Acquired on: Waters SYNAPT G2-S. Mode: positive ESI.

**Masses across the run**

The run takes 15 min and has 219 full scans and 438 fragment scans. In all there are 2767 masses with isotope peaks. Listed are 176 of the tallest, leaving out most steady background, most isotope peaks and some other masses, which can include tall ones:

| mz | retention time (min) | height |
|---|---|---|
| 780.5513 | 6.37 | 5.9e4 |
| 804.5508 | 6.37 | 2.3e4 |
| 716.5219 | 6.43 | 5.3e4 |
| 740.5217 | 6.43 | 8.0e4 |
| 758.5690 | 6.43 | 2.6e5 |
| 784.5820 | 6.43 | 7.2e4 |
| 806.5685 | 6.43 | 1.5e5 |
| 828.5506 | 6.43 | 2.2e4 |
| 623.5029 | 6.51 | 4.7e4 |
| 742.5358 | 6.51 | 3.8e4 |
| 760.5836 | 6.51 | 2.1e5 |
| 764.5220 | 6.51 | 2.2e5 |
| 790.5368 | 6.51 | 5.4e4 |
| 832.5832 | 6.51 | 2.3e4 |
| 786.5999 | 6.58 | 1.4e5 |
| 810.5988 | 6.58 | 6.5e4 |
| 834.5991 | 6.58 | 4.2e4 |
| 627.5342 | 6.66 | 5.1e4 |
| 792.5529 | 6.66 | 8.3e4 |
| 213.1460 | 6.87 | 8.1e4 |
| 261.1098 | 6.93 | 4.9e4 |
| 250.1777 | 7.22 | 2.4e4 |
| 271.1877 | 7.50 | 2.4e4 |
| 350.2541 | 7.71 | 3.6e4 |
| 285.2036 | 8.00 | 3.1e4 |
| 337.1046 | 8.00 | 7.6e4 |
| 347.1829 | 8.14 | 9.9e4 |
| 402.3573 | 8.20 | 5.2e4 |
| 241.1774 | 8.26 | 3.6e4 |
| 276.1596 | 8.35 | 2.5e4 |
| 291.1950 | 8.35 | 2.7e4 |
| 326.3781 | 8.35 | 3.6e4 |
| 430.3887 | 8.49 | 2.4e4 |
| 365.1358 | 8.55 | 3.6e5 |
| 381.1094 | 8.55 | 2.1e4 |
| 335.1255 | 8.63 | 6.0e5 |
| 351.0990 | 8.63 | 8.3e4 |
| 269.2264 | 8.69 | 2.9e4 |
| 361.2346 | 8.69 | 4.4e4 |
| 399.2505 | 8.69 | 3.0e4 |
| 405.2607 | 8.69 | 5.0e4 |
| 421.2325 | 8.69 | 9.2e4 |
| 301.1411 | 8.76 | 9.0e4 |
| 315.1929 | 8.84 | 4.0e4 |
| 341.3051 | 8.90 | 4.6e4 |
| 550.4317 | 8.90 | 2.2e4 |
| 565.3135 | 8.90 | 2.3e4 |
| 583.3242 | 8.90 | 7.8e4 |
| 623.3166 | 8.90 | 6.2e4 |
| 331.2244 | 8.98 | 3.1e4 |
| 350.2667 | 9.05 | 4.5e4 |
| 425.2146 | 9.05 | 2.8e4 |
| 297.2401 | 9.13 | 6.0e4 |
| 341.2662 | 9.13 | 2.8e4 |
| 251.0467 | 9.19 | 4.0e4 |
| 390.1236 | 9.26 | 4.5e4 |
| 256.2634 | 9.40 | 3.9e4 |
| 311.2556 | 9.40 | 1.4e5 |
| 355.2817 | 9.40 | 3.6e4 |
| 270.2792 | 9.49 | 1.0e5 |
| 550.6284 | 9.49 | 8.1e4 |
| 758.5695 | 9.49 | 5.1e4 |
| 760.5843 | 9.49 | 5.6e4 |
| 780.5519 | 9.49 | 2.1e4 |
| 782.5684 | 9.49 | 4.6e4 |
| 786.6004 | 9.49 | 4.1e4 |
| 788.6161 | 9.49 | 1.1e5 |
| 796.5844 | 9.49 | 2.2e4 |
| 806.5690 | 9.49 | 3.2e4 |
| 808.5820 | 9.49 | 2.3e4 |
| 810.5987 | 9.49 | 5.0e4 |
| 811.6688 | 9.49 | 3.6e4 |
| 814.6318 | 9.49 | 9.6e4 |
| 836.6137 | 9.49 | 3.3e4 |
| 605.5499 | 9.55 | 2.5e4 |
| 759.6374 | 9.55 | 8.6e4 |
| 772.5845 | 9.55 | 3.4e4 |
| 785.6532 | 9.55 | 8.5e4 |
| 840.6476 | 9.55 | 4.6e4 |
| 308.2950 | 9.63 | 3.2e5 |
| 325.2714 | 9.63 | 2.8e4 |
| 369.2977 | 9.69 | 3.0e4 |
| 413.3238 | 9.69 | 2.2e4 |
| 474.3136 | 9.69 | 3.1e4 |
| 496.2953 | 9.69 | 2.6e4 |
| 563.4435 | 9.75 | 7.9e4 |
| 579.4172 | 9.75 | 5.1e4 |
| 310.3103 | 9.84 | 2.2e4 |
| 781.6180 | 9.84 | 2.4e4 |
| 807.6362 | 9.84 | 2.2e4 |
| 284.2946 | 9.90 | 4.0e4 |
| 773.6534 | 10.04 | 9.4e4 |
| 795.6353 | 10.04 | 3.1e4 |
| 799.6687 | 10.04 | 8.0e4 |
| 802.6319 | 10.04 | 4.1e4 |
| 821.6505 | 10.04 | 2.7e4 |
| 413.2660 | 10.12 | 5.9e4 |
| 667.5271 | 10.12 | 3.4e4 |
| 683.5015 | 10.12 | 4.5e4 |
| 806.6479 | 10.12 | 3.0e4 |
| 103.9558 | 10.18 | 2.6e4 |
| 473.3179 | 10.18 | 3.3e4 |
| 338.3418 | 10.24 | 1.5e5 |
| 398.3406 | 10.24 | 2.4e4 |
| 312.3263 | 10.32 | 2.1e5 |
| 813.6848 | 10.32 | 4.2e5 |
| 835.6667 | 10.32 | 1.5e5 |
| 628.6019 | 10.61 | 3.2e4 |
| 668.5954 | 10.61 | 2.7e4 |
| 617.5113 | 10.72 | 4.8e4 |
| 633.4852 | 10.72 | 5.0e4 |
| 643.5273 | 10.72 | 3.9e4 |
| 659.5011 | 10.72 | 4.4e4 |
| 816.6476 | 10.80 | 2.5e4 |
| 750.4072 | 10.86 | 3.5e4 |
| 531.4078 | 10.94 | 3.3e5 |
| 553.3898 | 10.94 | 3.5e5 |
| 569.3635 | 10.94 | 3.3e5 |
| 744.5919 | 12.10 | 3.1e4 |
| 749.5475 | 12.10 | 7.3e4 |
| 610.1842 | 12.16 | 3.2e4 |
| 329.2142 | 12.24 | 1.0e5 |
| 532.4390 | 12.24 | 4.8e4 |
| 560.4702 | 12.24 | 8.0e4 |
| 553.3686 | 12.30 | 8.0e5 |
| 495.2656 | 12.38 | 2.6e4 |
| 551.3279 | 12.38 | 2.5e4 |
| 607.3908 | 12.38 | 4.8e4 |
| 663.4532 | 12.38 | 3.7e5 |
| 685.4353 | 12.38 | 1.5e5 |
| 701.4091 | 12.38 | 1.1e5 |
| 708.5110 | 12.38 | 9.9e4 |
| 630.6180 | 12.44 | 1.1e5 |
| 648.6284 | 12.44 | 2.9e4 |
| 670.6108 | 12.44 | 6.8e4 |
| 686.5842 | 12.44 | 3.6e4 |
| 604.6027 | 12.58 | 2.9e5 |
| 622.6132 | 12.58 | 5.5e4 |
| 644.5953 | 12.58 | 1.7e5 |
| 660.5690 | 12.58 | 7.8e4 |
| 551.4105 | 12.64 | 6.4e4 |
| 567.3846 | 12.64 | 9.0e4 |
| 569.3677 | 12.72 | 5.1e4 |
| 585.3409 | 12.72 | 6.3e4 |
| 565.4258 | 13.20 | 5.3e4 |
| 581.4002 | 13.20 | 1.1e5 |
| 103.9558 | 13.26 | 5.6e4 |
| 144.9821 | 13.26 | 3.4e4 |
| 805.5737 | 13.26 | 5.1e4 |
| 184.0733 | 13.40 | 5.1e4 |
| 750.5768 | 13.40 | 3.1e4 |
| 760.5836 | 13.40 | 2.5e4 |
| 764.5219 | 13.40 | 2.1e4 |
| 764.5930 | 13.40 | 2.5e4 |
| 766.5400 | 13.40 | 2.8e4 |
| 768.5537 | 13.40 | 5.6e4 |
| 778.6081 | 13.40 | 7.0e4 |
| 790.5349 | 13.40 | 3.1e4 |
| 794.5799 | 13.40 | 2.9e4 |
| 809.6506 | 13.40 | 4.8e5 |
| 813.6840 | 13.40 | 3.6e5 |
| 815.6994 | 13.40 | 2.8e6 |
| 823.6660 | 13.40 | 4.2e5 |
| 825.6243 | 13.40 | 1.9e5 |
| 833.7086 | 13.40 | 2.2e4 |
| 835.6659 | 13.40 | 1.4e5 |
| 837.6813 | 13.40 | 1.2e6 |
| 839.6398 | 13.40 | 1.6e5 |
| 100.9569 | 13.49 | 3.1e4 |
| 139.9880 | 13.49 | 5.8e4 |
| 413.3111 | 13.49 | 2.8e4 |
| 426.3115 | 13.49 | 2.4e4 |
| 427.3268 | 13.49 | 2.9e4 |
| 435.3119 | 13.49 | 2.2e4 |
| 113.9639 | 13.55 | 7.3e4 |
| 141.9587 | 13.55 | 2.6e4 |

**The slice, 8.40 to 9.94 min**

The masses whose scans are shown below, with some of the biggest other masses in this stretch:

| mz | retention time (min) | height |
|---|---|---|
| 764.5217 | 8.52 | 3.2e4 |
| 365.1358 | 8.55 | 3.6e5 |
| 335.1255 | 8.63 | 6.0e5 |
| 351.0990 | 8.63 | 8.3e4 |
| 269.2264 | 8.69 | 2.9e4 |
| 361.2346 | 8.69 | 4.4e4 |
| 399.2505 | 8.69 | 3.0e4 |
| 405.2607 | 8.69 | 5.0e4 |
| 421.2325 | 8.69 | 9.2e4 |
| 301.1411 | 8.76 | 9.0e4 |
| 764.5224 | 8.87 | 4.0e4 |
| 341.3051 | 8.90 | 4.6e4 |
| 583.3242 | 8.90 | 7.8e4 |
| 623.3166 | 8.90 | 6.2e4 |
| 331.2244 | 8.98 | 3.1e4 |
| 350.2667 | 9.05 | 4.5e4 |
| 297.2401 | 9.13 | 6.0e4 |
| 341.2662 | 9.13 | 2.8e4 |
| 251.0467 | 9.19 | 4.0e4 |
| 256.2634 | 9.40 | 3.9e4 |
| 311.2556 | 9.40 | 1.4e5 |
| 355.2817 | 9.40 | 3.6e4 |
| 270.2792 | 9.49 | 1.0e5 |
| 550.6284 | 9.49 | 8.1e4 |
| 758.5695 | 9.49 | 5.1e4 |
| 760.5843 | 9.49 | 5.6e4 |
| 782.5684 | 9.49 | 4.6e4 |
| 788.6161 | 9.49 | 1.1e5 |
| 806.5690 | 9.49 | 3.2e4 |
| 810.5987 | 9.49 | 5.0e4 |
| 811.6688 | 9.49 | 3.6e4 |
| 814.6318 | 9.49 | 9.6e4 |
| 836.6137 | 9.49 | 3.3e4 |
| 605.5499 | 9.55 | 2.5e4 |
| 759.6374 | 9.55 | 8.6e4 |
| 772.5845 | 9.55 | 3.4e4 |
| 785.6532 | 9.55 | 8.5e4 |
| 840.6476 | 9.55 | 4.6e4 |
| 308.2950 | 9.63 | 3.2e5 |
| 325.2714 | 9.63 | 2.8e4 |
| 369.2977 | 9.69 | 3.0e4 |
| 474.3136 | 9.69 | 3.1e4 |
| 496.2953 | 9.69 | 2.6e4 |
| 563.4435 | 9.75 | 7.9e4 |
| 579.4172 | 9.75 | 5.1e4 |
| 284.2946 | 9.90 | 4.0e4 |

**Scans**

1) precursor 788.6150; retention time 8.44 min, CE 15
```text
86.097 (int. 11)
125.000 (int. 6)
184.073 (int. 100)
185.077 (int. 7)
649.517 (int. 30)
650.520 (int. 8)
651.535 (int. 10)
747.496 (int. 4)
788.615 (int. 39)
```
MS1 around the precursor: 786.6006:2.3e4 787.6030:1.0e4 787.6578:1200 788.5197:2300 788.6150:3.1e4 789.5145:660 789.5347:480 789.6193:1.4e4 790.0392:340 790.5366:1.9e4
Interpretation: [M+H]+ of PC 36:1, C44H86NO8P (rule-based lipid annotation). Only the total of carbons and double bonds is known.
Peaks:
- 86.097 C5H12N+
- 125.000 C2H6O4P+
- 184.073 C5H15NO4P+
- 649.517 C36H74O7P+
- 788.615 C44H87NO8P+ precursor

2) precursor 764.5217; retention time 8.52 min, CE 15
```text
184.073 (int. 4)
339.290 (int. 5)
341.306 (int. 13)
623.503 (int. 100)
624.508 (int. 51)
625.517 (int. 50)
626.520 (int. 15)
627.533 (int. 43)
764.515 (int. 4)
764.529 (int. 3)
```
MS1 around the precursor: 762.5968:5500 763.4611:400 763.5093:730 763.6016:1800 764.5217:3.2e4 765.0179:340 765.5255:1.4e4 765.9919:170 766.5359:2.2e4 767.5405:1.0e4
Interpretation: Level 3: PE 38:6 | C43H74NO8P | [M+H]+. Sum composition; the individual chains are not resolved.
Peaks:
- 339.290 C21H39O3+
- 341.306 C21H41O3+
- 623.503 C41H67O4+
- 624.508 C37H71NO4P+
- 627.533 C41H71O4+
- 764.515 C43H75NO8P+ precursor
- 764.529 C43H75NO8P+ precursor

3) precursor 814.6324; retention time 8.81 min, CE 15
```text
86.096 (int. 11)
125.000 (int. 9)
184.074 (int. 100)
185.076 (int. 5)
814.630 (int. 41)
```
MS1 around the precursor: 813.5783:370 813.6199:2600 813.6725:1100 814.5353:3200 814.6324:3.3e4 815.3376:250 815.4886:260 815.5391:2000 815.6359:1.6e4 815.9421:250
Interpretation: PC 38:2, C46H88NO8P, [M+H]+; phosphatidylcholine by its class-specific fragments. Sum composition; the individual chains are not resolved.
Peaks:
- 86.096 C5H12N+
- 125.000 C2H6O4P+
- 184.074 C5H15NO4P+
- 814.630 C46H89NO8P+ precursor

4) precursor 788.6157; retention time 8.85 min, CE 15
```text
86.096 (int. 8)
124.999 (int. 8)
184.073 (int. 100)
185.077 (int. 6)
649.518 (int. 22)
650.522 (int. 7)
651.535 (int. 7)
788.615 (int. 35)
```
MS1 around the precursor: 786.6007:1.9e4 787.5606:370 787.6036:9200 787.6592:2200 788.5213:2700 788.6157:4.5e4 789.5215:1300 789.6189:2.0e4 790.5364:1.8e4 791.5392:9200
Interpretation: Lipid: PC 36:1 (C44H86NO8P, [M+H]+).
Peaks:
- 86.096 C5H12N+
- 124.999 C2H6O4P+
- 184.073 C5H15NO4P+
- 649.518 C36H74O7P+
- 788.615 C44H87NO8P+ precursor

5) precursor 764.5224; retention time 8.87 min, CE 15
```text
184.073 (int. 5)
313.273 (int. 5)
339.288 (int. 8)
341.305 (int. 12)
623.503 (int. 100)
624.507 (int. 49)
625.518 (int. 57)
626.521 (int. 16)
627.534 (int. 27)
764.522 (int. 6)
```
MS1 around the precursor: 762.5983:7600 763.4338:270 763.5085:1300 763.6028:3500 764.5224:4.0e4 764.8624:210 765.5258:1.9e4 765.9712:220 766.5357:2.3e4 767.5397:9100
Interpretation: Ion formula C43H75NO8P+; adduct and structure open. Class: Glycerophospholipids.
Peaks:
- 184.073 C5H15NO4P+
- 313.273 C19H37O3+
- 339.288 C21H39O3+
- 341.305 C21H41O3+
- 623.503 C41H67O4+
- 625.518 C41H69O4+
- 627.534 C41H71O4+
- 764.522 C43H75NO8P+ precursor

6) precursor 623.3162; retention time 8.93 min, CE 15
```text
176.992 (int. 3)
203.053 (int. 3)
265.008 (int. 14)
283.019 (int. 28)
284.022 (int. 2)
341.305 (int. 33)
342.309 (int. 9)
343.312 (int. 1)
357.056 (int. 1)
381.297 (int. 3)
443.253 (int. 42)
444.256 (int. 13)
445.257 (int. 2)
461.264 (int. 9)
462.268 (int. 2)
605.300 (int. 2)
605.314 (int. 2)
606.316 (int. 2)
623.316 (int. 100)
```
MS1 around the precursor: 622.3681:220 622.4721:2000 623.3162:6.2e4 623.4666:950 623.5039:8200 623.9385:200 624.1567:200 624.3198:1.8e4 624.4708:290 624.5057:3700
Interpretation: [M+Na]+ of LPI 18:0, C27H53O12P.
Peaks:
- 176.992 C3H7NaO5P+
- 203.053 C6H12NaO6+
- 283.019 C6H13NaO9P+
- 341.305 C21H41O3+
- 443.253 C21H41NaO6P+
- 461.264 C21H43NaO7P+
- 623.316 C27H53NaO12P+ precursor

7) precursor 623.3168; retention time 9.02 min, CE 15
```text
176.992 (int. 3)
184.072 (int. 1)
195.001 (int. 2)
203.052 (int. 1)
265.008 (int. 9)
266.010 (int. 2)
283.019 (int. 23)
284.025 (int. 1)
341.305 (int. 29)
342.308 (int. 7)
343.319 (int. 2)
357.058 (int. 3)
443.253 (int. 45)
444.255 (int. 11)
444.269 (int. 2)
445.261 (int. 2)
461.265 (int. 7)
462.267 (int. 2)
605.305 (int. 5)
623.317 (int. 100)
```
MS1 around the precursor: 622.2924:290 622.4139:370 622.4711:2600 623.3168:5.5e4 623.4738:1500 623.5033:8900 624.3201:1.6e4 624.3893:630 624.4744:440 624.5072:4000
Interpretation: [M+Na]+ of LPI 18:0, C27H53O12P.
Peaks:
- 176.992 C3H7NaO5P+
- 265.008 C6H11NaO8P+
- 341.305 C21H41O3+
- 443.253 C21H41NaO6P+
- 461.265 C21H43NaO7P+
- 605.305 C27H51NaO11P+ (H2O lost)
- 623.317 C27H53NaO12P+ precursor

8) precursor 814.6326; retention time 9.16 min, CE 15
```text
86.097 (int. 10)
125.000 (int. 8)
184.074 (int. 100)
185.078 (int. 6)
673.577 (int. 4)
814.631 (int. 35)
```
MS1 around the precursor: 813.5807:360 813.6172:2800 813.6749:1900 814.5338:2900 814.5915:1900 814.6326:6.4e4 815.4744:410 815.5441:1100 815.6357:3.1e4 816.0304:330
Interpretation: Level 3: PC 38:2 | C46H88NO8P | [M+H]+. Sum composition; the individual chains are not resolved.
Peaks:
- 86.097 C5H12N+
- 125.000 C2H6O4P+
- 184.074 C5H15NO4P+
- 814.631 C46H89NO8P+ precursor

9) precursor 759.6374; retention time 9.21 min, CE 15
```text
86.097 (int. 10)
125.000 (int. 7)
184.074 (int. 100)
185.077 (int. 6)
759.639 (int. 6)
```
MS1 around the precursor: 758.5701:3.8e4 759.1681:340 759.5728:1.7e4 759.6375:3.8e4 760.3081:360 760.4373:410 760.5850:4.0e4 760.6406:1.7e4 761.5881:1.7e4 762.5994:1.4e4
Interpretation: [M+H]+ of SM 38:1;O2, C43H87N2O6P.
Peaks:
- 86.097 C5H12N+
- 125.000 C2H6O4P+
- 184.074 C5H15NO4P+
- 759.639 C43H88N2O6P+ precursor

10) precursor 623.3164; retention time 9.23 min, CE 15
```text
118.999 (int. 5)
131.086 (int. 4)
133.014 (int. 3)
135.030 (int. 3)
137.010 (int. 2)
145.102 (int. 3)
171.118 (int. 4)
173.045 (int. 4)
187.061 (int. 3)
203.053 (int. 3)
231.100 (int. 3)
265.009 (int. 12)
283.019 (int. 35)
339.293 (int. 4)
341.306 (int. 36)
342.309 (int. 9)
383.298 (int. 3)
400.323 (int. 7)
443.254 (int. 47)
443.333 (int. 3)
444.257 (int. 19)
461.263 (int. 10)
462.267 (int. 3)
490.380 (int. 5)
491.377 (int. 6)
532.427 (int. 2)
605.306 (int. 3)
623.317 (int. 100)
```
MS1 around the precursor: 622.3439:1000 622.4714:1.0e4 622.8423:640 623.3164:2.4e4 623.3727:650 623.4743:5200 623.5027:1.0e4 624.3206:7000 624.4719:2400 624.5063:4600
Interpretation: Tentatively the lipid LPI 18:0 (C27H53O12P, [M+Na]+).
Peaks:
- 118.999 C3H3O5+
- 131.086 C10H11+
- 133.014 C4H5O5+
- 135.030 C4H7O5+
- 145.102 C11H13+
- 171.118 C13H15+
- 173.045 C7H9O5+
- 187.061 C8H11O5+
- 341.306 C21H41O3+
- 383.298 C26H39O2+
- 443.254 C21H41NaO6P+
- 461.263 C21H43NaO7P+
- 605.306 C27H51NaO11P+ (H2O lost)
- 623.317 C27H53NaO12P+ precursor

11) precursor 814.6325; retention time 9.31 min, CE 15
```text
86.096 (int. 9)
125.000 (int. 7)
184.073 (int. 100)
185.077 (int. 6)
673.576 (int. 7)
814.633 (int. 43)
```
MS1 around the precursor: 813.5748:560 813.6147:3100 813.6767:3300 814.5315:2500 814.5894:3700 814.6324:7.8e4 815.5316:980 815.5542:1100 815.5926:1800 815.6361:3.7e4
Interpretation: Fragments are those of a phosphatidylcholine. Mass fits PC 38:2, C46H88NO8P, as [M+H]+.
Peaks:
- 86.096 C5H12N+
- 125.000 C2H6O4P+
- 184.073 C5H15NO4P+
- 673.576 C43H77O5+
- 814.633 C46H89NO8P+ precursor

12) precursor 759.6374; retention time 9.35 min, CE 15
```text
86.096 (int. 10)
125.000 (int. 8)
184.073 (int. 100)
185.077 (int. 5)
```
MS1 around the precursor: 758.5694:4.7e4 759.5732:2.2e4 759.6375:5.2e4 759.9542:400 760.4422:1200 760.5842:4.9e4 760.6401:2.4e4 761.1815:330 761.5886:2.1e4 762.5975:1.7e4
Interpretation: [M+H]+ of SM 38:1;O2, C43H87N2O6P.
Peaks:
- 86.096 C5H12N+
- 125.000 C2H6O4P+
- 184.073 C5H15NO4P+

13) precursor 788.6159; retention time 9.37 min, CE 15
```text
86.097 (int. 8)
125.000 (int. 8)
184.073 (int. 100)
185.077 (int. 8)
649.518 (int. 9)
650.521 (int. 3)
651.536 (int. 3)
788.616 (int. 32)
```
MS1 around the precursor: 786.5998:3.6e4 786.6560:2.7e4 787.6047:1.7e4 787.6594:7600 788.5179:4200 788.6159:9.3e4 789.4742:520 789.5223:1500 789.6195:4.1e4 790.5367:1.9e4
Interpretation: Fragments are those of a phosphatidylcholine. Mass fits PC 36:1, C44H86NO8P, as [M+H]+.
Peaks:
- 86.097 C5H12N+
- 125.000 C2H6O4P+
- 184.073 C5H15NO4P+
- 649.518 C36H74O7P+
- 788.616 C44H87NO8P+ precursor

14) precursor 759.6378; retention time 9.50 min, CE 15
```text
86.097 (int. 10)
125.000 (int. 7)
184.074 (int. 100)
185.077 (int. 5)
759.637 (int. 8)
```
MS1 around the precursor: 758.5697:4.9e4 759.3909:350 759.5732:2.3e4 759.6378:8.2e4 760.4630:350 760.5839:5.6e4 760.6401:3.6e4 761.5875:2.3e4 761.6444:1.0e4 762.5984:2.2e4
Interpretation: Lipid: SM 38:1;O2 (C43H87N2O6P, [M+H]+).
Peaks:
- 86.097 C5H12N+
- 125.000 C2H6O4P+
- 184.074 C5H15NO4P+
- 759.637 C43H88N2O6P+ precursor

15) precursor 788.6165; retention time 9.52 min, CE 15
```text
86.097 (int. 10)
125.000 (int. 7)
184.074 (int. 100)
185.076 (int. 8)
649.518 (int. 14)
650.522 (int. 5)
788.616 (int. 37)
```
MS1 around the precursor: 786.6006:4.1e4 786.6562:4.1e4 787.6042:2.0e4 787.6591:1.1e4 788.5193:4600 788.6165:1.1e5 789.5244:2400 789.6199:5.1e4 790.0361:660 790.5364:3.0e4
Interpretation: PC 36:1, C44H86NO8P, [M+H]+; phosphatidylcholine by its class-specific fragments.
Peaks:
- 86.097 C5H12N+
- 125.000 C2H6O4P+
- 184.074 C5H15NO4P+
- 649.518 C36H74O7P+
- 788.616 C44H87NO8P+ precursor

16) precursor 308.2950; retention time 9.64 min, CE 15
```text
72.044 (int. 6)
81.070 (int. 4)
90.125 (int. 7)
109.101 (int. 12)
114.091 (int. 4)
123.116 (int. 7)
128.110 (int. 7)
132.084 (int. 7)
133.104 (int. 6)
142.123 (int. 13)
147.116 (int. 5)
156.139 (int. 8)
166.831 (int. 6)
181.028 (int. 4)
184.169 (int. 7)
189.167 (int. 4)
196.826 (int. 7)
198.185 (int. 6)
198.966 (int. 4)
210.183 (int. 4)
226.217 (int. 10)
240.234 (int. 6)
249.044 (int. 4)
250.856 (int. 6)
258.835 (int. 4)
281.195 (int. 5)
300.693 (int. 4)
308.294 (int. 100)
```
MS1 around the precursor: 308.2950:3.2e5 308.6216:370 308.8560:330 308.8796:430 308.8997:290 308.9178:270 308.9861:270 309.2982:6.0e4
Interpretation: Ion formula probably C20H38NO+.

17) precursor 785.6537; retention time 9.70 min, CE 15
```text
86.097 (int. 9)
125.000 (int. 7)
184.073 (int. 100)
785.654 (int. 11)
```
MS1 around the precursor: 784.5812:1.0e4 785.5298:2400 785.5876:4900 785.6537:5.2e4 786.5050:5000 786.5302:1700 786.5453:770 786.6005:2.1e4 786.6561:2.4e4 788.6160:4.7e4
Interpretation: Lipid: SM 40:2;O2 (C45H89N2O6P, [M+H]+). Sum composition; the individual chains are not resolved.
Peaks:
- 86.097 C5H12N+
- 125.000 C2H6O4P+
- 184.073 C5H15NO4P+
- 785.654 C45H90N2O6P+ precursor

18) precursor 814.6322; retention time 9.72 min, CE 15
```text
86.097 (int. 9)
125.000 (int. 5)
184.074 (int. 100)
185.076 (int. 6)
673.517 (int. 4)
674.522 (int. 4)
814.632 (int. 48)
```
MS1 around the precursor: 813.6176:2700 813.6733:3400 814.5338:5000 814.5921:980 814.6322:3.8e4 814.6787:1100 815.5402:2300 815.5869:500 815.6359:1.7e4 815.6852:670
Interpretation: Level 3: PC 38:2 | C46H88NO8P | [M+H]+. Sum composition; the individual chains are not resolved.
Peaks:
- 86.097 C5H12N+
- 125.000 C2H6O4P+
- 184.074 C5H15NO4P+
- 814.632 C46H89NO8P+ precursor

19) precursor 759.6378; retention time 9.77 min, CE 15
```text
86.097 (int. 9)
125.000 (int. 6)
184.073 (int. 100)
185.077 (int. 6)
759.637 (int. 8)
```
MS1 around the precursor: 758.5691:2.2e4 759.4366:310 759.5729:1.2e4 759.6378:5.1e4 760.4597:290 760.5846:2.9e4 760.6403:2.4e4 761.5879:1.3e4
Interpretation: Lipid: SM 38:1;O2 (C43H87N2O6P, [M+H]+). Only the total of carbons and double bonds is known.
Peaks:
- 86.097 C5H12N+
- 125.000 C2H6O4P+
- 184.073 C5H15NO4P+
- 759.637 C43H88N2O6P+ precursor

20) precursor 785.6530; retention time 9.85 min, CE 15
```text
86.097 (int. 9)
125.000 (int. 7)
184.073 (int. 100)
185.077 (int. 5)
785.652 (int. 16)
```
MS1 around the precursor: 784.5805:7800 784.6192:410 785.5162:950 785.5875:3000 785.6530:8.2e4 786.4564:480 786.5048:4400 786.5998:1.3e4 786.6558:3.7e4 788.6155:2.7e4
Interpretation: Fragments are those of a sphingomyelin. Mass fits SM 40:2;O2, C45H89N2O6P, as [M+H]+.
Peaks:
- 86.097 C5H12N+
- 125.000 C2H6O4P+
- 184.073 C5H15NO4P+
- 785.652 C45H90N2O6P+ precursor

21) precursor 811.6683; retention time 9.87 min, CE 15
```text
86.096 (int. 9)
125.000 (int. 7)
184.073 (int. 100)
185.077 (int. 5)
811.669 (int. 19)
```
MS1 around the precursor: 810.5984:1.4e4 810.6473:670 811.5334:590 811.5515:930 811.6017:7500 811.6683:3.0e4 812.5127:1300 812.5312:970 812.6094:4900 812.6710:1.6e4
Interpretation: Level 3: SM 42:3;O2 | C47H91N2O6P | [M+H]+.
Peaks:
- 86.096 C5H12N+
- 125.000 C2H6O4P+
- 184.073 C5H15NO4P+
- 811.669 C47H92N2O6P+ precursor

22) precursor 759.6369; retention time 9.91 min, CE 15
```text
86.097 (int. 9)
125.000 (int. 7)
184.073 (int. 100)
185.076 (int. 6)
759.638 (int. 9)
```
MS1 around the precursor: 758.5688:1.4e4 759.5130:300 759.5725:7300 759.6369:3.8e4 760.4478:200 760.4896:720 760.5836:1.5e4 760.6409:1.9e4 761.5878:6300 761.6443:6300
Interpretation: [M+H]+ of SM 38:1;O2, C43H87N2O6P.
Peaks:
- 86.097 C5H12N+
- 125.000 C2H6O4P+
- 184.073 C5H15NO4P+
- 759.638 C43H88N2O6P+ precursor

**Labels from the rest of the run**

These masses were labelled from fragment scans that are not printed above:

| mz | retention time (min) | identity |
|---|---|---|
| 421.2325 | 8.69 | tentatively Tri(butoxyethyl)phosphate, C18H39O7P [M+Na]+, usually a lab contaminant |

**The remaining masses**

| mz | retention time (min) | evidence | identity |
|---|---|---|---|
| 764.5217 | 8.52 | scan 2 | PE 38:6, C43H74NO8P [M+H]+ |
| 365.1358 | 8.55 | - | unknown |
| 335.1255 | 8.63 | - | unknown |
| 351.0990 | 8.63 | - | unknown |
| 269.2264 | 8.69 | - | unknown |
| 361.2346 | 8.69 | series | probably a PEG-type polymer or detergent, in a series 44.026 Da apart in neutral mass |
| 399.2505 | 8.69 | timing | probably [M+H]+ of the molecule that gives 421.2325 (tentatively Tri(butoxyethyl)phosphate), usually a lab contaminant |
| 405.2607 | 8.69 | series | probably a PEG-type polymer or detergent, in a series 44.026 Da apart in neutral mass |
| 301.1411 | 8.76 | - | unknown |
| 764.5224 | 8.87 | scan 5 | C43H75NO8P+ |
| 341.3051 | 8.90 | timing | probably an in-source fragment of the molecule that gives 623.3166 (LPI 18:0) |
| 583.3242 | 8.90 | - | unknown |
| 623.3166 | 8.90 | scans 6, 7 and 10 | LPI 18:0, C27H53O12P [M+Na]+ |
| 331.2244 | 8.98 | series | probably a PEG-type polymer or detergent, in a series 44.026 Da apart in neutral mass |
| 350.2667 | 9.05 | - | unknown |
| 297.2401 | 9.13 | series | probably a PEG-type polymer or detergent, in a series 44.026 Da apart in neutral mass |
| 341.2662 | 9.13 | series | probably a PEG-type polymer or detergent, in a series 44.026 Da apart in neutral mass |
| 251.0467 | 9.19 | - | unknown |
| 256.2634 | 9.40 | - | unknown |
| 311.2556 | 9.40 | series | probably a PEG-type polymer or detergent, in a series 44.026 Da apart in neutral mass |
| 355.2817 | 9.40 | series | probably a PEG-type polymer or detergent, in a series 44.026 Da apart in neutral mass |
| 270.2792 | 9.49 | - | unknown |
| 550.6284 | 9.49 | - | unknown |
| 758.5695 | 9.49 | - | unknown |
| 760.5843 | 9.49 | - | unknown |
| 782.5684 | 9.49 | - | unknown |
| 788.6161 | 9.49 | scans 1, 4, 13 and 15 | PC 36:1, C44H86NO8P [M+H]+ |
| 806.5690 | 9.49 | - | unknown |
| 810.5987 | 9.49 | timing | probably [M+Na]+ of the molecule that gives 788.6161 (PC 36:1) |
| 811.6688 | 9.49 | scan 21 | SM 42:3;O2, C47H91N2O6P [M+H]+ |
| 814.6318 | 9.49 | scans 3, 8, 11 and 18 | PC 38:2, C46H88NO8P [M+H]+ |
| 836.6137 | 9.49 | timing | probably [M+Na]+ of the molecule that gives 814.6318 (PC 38:2) |
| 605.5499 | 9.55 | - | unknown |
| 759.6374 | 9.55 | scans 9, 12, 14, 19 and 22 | SM 38:1;O2, C43H87N2O6P [M+H]+ |
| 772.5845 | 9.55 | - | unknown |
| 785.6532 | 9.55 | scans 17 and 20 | SM 40:2;O2, C45H89N2O6P [M+H]+ |
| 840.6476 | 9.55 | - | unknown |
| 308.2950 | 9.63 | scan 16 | tentatively C20H38NO+ |
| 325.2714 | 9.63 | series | probably a PEG-type polymer or detergent, in a series 44.026 Da apart in neutral mass |
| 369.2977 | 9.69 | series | probably a PEG-type polymer or detergent, in a series 44.026 Da apart in neutral mass |
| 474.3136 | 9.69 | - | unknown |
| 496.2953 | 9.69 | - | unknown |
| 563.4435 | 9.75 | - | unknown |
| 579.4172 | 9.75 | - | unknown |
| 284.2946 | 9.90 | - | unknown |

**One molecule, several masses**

- At 8.69 min, 2 masses probably come from one molecule, tentatively Tri(butoxyethyl)phosphate (C18H39O7P), usually a lab contaminant: 421.2325 [M+Na]+ and 399.2505 [M+H]+.
- At 8.90 min, 2 masses probably come from one molecule, LPI 18:0 (C27H53O12P): 623.3166 [M+Na]+ and 341.3051 fragment.
- At 9.49 min, 2 masses probably come from one molecule, PC 36:1 (C44H86NO8P): 788.6161 [M+H]+ and 810.5987 [M+Na]+.
- At 9.49 min, 2 masses probably come from one molecule, PC 38:2 (C46H88NO8P): 814.6318 [M+H]+ and 836.6137 [M+Na]+.